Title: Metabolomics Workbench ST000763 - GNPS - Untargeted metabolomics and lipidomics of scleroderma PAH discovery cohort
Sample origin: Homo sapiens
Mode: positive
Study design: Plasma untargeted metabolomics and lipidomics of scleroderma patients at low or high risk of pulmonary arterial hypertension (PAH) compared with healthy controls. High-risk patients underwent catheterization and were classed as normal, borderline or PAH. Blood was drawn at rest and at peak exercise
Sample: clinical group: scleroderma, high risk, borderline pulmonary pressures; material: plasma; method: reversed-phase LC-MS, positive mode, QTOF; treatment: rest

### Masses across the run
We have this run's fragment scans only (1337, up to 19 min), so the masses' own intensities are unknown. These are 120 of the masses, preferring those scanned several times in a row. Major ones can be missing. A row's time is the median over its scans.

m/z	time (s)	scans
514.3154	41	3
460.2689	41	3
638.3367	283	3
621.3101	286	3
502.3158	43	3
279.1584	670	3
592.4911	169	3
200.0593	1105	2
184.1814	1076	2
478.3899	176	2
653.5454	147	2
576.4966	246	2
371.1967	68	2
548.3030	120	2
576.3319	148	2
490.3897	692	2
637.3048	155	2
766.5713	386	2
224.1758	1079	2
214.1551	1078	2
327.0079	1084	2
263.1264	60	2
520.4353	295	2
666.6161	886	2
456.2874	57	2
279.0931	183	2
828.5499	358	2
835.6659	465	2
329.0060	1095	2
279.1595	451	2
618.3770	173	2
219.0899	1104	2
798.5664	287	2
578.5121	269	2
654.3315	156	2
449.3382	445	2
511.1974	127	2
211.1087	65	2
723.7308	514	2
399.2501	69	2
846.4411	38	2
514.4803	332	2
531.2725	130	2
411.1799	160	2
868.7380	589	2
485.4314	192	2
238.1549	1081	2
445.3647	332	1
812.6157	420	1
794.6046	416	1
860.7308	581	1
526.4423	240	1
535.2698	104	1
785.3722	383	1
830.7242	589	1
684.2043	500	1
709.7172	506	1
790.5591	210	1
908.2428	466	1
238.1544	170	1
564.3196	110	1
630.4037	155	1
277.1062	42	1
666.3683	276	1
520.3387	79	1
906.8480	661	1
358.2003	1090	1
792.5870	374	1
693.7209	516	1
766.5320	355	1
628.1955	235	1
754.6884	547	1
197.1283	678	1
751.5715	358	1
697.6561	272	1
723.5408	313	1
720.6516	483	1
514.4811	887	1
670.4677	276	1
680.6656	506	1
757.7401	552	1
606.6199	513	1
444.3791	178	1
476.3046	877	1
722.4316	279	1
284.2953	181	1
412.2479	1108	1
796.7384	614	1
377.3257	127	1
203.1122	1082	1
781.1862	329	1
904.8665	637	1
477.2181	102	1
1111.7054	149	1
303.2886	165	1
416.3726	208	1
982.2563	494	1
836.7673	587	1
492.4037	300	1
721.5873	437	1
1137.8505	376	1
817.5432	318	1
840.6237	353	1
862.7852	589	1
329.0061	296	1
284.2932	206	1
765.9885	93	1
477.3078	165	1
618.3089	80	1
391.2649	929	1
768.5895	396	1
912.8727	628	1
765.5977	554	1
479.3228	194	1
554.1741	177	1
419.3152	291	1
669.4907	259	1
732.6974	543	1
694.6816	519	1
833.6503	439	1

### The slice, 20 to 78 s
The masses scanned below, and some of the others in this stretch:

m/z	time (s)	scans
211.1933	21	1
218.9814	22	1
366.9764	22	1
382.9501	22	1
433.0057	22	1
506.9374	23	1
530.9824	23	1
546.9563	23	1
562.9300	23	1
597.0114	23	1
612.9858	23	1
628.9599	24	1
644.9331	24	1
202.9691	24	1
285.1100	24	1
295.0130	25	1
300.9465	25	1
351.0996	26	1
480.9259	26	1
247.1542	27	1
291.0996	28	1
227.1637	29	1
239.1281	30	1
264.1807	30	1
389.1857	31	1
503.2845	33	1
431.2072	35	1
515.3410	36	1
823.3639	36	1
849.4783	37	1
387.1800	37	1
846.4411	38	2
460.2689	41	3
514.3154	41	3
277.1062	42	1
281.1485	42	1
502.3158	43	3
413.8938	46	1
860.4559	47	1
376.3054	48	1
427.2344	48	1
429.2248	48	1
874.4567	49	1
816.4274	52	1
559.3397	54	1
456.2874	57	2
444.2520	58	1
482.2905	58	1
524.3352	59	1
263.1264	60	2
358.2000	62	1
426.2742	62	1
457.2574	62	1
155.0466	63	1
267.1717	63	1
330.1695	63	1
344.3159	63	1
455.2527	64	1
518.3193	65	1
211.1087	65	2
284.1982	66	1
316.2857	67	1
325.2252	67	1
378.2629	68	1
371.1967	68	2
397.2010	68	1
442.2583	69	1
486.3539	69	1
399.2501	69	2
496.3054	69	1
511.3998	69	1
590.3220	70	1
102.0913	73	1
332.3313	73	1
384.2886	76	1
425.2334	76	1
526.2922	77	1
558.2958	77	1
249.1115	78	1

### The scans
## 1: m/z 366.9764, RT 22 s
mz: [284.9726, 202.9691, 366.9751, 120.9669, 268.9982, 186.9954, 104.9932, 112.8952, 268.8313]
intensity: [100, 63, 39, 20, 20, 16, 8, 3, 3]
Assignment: Reads as inorganic or metal-containing ion. Estimated probability 0.80.

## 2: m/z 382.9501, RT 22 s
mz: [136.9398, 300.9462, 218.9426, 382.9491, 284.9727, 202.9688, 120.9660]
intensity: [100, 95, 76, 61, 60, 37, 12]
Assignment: Reads as inorganic or metal-containing ion. Estimated probability 0.80.

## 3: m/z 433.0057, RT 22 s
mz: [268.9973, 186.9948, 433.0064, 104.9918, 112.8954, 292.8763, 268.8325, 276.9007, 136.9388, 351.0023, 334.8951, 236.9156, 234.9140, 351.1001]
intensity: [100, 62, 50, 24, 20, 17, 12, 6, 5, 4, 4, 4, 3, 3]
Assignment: Reads as salt cluster ion (C10H15O10Na6+). Estimated probability 0.83.

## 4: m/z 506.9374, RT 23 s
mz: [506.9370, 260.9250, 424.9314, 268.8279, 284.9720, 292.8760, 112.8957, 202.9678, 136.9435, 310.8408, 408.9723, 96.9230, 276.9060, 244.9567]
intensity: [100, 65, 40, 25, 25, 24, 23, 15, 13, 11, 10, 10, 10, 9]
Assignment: Reads as inorganic or metal-containing ion. Estimated probability 0.80.

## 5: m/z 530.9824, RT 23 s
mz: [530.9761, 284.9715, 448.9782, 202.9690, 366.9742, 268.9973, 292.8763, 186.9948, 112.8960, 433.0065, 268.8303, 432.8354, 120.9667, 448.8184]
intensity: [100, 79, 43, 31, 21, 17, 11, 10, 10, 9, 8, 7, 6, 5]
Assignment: Reads as inorganic or metal-containing ion. Estimated probability 0.80.

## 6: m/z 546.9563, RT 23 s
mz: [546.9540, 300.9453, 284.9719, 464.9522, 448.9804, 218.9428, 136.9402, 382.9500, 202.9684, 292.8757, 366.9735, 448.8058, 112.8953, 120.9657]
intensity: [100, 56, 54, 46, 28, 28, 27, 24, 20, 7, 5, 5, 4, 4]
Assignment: Reads as inorganic or metal-containing ion. Estimated probability 0.80.

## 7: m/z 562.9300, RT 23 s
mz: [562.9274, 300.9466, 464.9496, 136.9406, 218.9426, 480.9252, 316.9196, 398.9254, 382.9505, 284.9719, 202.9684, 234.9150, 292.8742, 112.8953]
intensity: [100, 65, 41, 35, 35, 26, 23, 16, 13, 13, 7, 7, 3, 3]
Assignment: Reads as inorganic or metal-containing ion. Estimated probability 0.80.

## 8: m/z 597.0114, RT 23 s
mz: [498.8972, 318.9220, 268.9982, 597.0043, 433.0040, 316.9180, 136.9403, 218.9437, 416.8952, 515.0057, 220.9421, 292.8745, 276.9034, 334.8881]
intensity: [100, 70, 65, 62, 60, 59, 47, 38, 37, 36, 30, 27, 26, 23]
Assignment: Reads as inorganic or metal-containing ion. Estimated probability 0.80.

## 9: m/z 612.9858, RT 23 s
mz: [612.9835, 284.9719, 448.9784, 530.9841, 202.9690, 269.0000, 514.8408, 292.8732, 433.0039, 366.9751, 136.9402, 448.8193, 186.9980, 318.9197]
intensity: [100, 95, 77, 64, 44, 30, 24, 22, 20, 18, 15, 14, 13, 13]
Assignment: Reads as inorganic or metal-containing ion. Estimated probability 0.80.

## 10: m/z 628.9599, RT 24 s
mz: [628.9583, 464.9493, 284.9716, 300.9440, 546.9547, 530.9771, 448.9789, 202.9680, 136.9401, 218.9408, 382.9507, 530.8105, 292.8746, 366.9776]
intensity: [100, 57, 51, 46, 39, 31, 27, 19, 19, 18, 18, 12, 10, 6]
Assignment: Reads as inorganic or metal-containing ion. Estimated probability 0.80.

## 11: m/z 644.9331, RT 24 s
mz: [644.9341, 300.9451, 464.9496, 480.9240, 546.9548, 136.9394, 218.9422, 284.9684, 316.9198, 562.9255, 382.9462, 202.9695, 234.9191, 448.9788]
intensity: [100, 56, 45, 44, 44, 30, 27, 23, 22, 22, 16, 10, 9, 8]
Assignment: Reads as inorganic or metal-containing ion. Estimated probability 0.80.

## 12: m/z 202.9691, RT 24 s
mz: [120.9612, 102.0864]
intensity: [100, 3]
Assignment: Reads as inorganic or metal-containing ion. Estimated probability 0.80.

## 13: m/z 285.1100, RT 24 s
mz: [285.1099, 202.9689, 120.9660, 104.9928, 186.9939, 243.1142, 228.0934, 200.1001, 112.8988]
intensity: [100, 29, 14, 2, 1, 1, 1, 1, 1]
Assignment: Ion formula probably C12H22KO5+. Another ion of the same compound would help confirm this.

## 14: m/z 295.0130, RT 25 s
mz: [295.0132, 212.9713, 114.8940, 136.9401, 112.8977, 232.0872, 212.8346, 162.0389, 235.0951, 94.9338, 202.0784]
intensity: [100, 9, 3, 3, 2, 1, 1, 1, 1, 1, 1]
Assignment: Reads as inorganic or metal-containing ion. A better scan would help confirm this. Estimated probability 0.78.

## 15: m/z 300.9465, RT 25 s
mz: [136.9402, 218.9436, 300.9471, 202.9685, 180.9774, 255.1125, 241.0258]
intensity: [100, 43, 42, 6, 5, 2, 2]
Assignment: Reads as inorganic or metal-containing ion. Estimated probability 0.80.

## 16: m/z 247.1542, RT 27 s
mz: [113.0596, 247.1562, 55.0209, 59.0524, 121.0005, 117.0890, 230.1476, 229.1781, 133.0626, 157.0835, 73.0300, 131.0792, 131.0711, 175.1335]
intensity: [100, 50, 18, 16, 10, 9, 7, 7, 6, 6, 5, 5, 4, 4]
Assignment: Ion C12H23O5+, likely [M+H]+ of C12H22O5; structure open. Estimated probability 0.93.
Assigned peaks: 247.1562 C12H23O5+ precursor; 175.1335 C9H19O3+ (loss of C3H4O2); 131.0711 C6H11O3+ (loss of C6H12O2); 113.0596 C6H9O2+ (loss of C6H14O3)

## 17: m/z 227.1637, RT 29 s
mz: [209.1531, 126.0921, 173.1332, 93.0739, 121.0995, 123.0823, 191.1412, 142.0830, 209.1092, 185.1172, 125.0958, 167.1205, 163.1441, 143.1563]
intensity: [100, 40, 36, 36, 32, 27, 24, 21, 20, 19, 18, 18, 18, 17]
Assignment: Precursor loses H2O to 209.1531, C3H6 to 185.1172, 3 H2O to 173.1332. No confident formula. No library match.

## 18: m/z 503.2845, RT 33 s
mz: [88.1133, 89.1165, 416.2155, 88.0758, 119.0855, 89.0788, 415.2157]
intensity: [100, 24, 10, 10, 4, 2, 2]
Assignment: By mass alone: 88.1133 C5H14N+, 88.0758 C4H10NO+. No confident formula. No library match.

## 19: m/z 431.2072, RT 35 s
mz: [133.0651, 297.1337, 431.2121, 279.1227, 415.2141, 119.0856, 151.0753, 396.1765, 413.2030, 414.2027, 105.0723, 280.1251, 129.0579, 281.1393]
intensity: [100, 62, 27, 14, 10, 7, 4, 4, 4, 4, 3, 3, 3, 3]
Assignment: Ion C24H31O7+, likely [M+H]+ of C24H30O7; structure open. Estimated probability 0.97.
Assigned peaks: 431.2121 C24H31O7+ precursor; 297.1337 C15H21O6+ (loss of C9H10O); 279.1227 C15H19O5+ (loss of C9H12O2); 151.0753 C9H11O2+; 133.0651 C9H9O+; 119.0856 C9H11+

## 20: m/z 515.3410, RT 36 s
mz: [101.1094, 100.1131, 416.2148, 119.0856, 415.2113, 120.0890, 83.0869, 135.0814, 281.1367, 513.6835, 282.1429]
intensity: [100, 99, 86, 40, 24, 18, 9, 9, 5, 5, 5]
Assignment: By mass alone: 135.0814 C9H11O+, 119.0856 C9H11+, 100.1131 C6H14N+, 83.0869 C6H11+. No confident formula. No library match.

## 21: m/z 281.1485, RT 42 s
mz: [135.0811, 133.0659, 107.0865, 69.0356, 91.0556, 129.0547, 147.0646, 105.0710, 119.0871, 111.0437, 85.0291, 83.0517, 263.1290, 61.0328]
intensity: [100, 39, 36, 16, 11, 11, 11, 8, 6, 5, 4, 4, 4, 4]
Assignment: By mass alone: 107.0865 C8H11+. Tentative formulas, best first: C14H21N2O4+ 0.36. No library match.

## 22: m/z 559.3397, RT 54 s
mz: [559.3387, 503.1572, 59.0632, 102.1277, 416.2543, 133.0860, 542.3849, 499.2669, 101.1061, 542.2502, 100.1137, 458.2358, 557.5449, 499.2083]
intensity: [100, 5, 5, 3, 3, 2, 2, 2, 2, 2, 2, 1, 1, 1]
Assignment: By mass alone: 102.1277 C6H16N+. No confident formula. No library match.

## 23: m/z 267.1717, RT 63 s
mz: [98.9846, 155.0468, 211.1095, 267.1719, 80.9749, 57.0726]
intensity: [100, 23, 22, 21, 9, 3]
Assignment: The ion is C12H28O4P+. Estimated probability 1.00. Class: Organic phosphoric acids and derivatives. May be an in-source fragment.
Assigned peaks: 267.1719 C12H28O4P+ precursor; 211.1095 C8H20O4P+ (loss of C4H8); 155.0468 C4H12O4P+ (loss of C8H16); 98.9846 H4O4P+ (loss of C12H24); 80.9749 H2O3P+ (loss of C12H26O)

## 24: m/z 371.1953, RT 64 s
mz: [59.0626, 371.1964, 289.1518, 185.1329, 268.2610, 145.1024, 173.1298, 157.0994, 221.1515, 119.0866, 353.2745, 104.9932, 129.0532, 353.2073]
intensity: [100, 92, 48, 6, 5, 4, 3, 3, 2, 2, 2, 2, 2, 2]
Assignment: Ion formula probably C21H27N2O4+. A better scan would help confirm this. Some main peaks are unassigned, so the spectrum may be mixed.

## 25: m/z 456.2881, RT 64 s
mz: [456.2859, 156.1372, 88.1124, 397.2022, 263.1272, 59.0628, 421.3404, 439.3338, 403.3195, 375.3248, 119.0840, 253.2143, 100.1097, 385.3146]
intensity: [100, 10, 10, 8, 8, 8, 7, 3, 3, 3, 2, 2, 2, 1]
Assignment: By mass alone: 88.1124 C5H14N+. No confident formula. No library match.

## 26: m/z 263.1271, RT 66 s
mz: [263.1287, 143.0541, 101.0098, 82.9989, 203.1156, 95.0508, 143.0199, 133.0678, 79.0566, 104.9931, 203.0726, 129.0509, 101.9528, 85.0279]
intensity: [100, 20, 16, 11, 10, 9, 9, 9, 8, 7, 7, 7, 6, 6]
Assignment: Ion formula probably C15H19O4+. A better scan would help confirm this.

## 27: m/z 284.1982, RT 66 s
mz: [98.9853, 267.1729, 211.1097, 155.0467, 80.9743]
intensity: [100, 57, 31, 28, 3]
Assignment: Best structure, with high confidence: Tributyl phosphate, CCCCOP(=O)(OCCCC)OCCCC (C12H27O4P, [M+NH4]+). Estimated probability 0.96. Class: Organic phosphoric acids and derivatives.
Assigned peaks: 267.1729 C12H28O4P+ (loss of NH3); 211.1097 C8H20O4P+ from *OP(=O)(OCCCC)OCCCC; 155.0467 C4H12O4P+ (loss of C8H19N); 98.9853 H4O4P+ (loss of C12H27N)
Candidates for C12H27O4P [M+NH4]+, with the chance of each: Tributyl phosphate, CCCCOP(=O)(OCCCC)OCCCC 0.96; not listed 0.04

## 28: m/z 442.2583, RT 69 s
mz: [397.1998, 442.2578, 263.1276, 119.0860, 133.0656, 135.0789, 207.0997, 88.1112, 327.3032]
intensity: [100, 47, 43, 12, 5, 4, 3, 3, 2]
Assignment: Precursor loses C2H7N to 397.1998. By mass alone: 119.0860 C9H11+. No confident formula. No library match.

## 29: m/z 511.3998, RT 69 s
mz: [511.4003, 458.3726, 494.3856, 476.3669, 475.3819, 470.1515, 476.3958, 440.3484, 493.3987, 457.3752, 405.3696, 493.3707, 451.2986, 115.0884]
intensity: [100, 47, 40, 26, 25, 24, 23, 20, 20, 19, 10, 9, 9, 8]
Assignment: Precursor loses H2O + NH3 to 476.3669, 2 H2O to 475.3819. No confident formula. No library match.

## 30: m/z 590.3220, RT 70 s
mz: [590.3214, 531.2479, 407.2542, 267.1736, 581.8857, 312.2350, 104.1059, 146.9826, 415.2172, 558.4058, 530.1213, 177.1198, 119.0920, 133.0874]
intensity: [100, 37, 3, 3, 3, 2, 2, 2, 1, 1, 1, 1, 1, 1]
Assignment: Probably LPC 22:6, C30H50NO7P, as [M+Na]+. Estimated probability 0.71.
Assigned peaks: 590.3214 C30H50NNaO7P+ precursor; 531.2479 C27H41NaO7P+ (loss of C3H9N); 312.2350 C21H30NO+; 146.9826 C2H5NaO4P+

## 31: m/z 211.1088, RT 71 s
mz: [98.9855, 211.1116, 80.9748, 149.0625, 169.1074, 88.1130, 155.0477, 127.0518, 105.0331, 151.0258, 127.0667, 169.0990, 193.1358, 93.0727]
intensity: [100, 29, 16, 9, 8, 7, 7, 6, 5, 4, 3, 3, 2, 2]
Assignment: Tentatively Di-n-butyl phosphate, CCCCOP(=O)(O)OCCCC or a related isomer (C8H19O4P, [M+H]+). Estimated probability 0.60. Class: Organic phosphoric acids and derivatives.
Assigned peaks: 211.1116 C8H20O4P+ precursor; 155.0477 C4H12O4P+ (loss of C4H8); 127.0518 C3H12O3P+ (loss of C5H8O); 98.9855 H4O4P+ (loss of C8H16); 80.9748 H2O3P+ (loss of C8H18O)
Candidates for C8H19O4P [M+H]+, with the chance of each: Di-n-butyl phosphate, CCCCOP(=O)(O)OCCCC 0.46; bis(2-methylpropyl) hydrogen phosphate, CC(C)COP(=O)(O)OCC(C)C 0.09; not listed 0.45

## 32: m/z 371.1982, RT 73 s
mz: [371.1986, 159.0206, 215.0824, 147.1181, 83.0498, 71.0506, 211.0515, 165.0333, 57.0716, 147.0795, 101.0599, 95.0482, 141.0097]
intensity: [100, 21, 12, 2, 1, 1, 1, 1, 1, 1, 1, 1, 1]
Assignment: Reads as metal adduct ion. Estimated probability 0.51.

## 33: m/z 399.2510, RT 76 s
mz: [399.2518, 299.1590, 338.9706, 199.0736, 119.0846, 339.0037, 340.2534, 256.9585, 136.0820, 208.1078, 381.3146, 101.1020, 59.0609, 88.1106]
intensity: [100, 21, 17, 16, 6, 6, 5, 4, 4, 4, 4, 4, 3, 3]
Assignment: Ion formula probably C18H40O7P+.

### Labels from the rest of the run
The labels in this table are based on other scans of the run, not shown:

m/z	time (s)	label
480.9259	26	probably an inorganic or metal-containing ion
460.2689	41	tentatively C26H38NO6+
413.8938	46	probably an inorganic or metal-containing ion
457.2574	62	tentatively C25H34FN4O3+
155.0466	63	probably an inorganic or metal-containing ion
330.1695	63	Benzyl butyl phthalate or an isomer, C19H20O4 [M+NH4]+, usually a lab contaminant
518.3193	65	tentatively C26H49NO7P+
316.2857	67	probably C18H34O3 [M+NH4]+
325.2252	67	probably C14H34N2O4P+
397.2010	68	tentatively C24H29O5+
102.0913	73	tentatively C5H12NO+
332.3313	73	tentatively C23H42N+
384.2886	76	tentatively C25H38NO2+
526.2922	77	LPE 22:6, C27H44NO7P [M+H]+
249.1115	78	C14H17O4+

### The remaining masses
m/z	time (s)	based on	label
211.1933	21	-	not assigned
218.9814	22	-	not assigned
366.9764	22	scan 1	probably an inorganic or metal-containing ion
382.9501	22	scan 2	probably an inorganic or metal-containing ion
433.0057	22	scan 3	probably a salt cluster ion
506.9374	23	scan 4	probably an inorganic or metal-containing ion
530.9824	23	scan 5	probably an inorganic or metal-containing ion
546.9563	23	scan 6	probably an inorganic or metal-containing ion
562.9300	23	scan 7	probably an inorganic or metal-containing ion
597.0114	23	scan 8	probably an inorganic or metal-containing ion
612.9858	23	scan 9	probably an inorganic or metal-containing ion
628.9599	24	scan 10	probably an inorganic or metal-containing ion
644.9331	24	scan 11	probably an inorganic or metal-containing ion
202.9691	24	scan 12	probably an inorganic or metal-containing ion
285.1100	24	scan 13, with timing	probably [M+K]+ of the molecule that gives 247.1542 (C12H22O5)
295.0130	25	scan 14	probably an inorganic or metal-containing ion
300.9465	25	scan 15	probably an inorganic or metal-containing ion
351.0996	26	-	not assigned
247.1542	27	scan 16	probably C12H22O5 [M+H]+
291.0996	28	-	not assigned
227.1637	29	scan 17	not assigned
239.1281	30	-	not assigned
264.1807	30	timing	probably [M+NH4]+ of the molecule that gives 247.1542 (C12H22O5)
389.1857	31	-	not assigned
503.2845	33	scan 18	not assigned
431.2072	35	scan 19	probably C24H30O7 [M+H]+
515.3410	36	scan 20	not assigned
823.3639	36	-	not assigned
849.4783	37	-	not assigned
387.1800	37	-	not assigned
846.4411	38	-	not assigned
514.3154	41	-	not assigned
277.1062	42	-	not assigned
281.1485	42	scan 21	not assigned
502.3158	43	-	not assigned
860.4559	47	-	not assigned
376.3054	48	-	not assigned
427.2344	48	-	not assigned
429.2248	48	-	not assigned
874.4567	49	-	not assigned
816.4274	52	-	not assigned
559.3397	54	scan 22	not assigned
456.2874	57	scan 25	not assigned
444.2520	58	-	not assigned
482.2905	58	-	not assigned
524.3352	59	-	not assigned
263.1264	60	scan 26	tentatively C15H19O4+
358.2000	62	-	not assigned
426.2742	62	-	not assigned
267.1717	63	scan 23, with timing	probably [M+H]+ of the molecule that gives 284.1982 (Tributyl phosphate), usually a lab contaminant
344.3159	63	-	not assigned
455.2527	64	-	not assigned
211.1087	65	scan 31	tentatively Di-n-butyl phosphate or an isomer, C8H19O4P [M+H]+, usually a lab contaminant
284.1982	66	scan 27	Tributyl phosphate, C12H27O4P [M+NH4]+, usually a lab contaminant
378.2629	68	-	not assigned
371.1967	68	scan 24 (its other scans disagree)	tentatively C21H27N2O4+ (the spectrum may be mixed)
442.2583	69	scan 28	not assigned
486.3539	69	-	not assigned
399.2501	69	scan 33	tentatively C18H40O7P+
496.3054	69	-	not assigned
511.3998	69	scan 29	not assigned
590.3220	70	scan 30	likely LPC 22:6, C30H50NO7P [M+Na]+
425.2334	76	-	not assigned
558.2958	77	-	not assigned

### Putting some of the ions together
- At 27 s, 3 masses probably come from one molecule, C12H22O5: 247.1542 [M+H]+, 264.1807 [M+NH4]+ and 285.1100 [M+K]+.
- At 66 s, 2 masses probably come from one molecule, Tributyl phosphate (C12H27O4P), usually a lab contaminant: 284.1982 [M+NH4]+ and 267.1717 [M+H]+.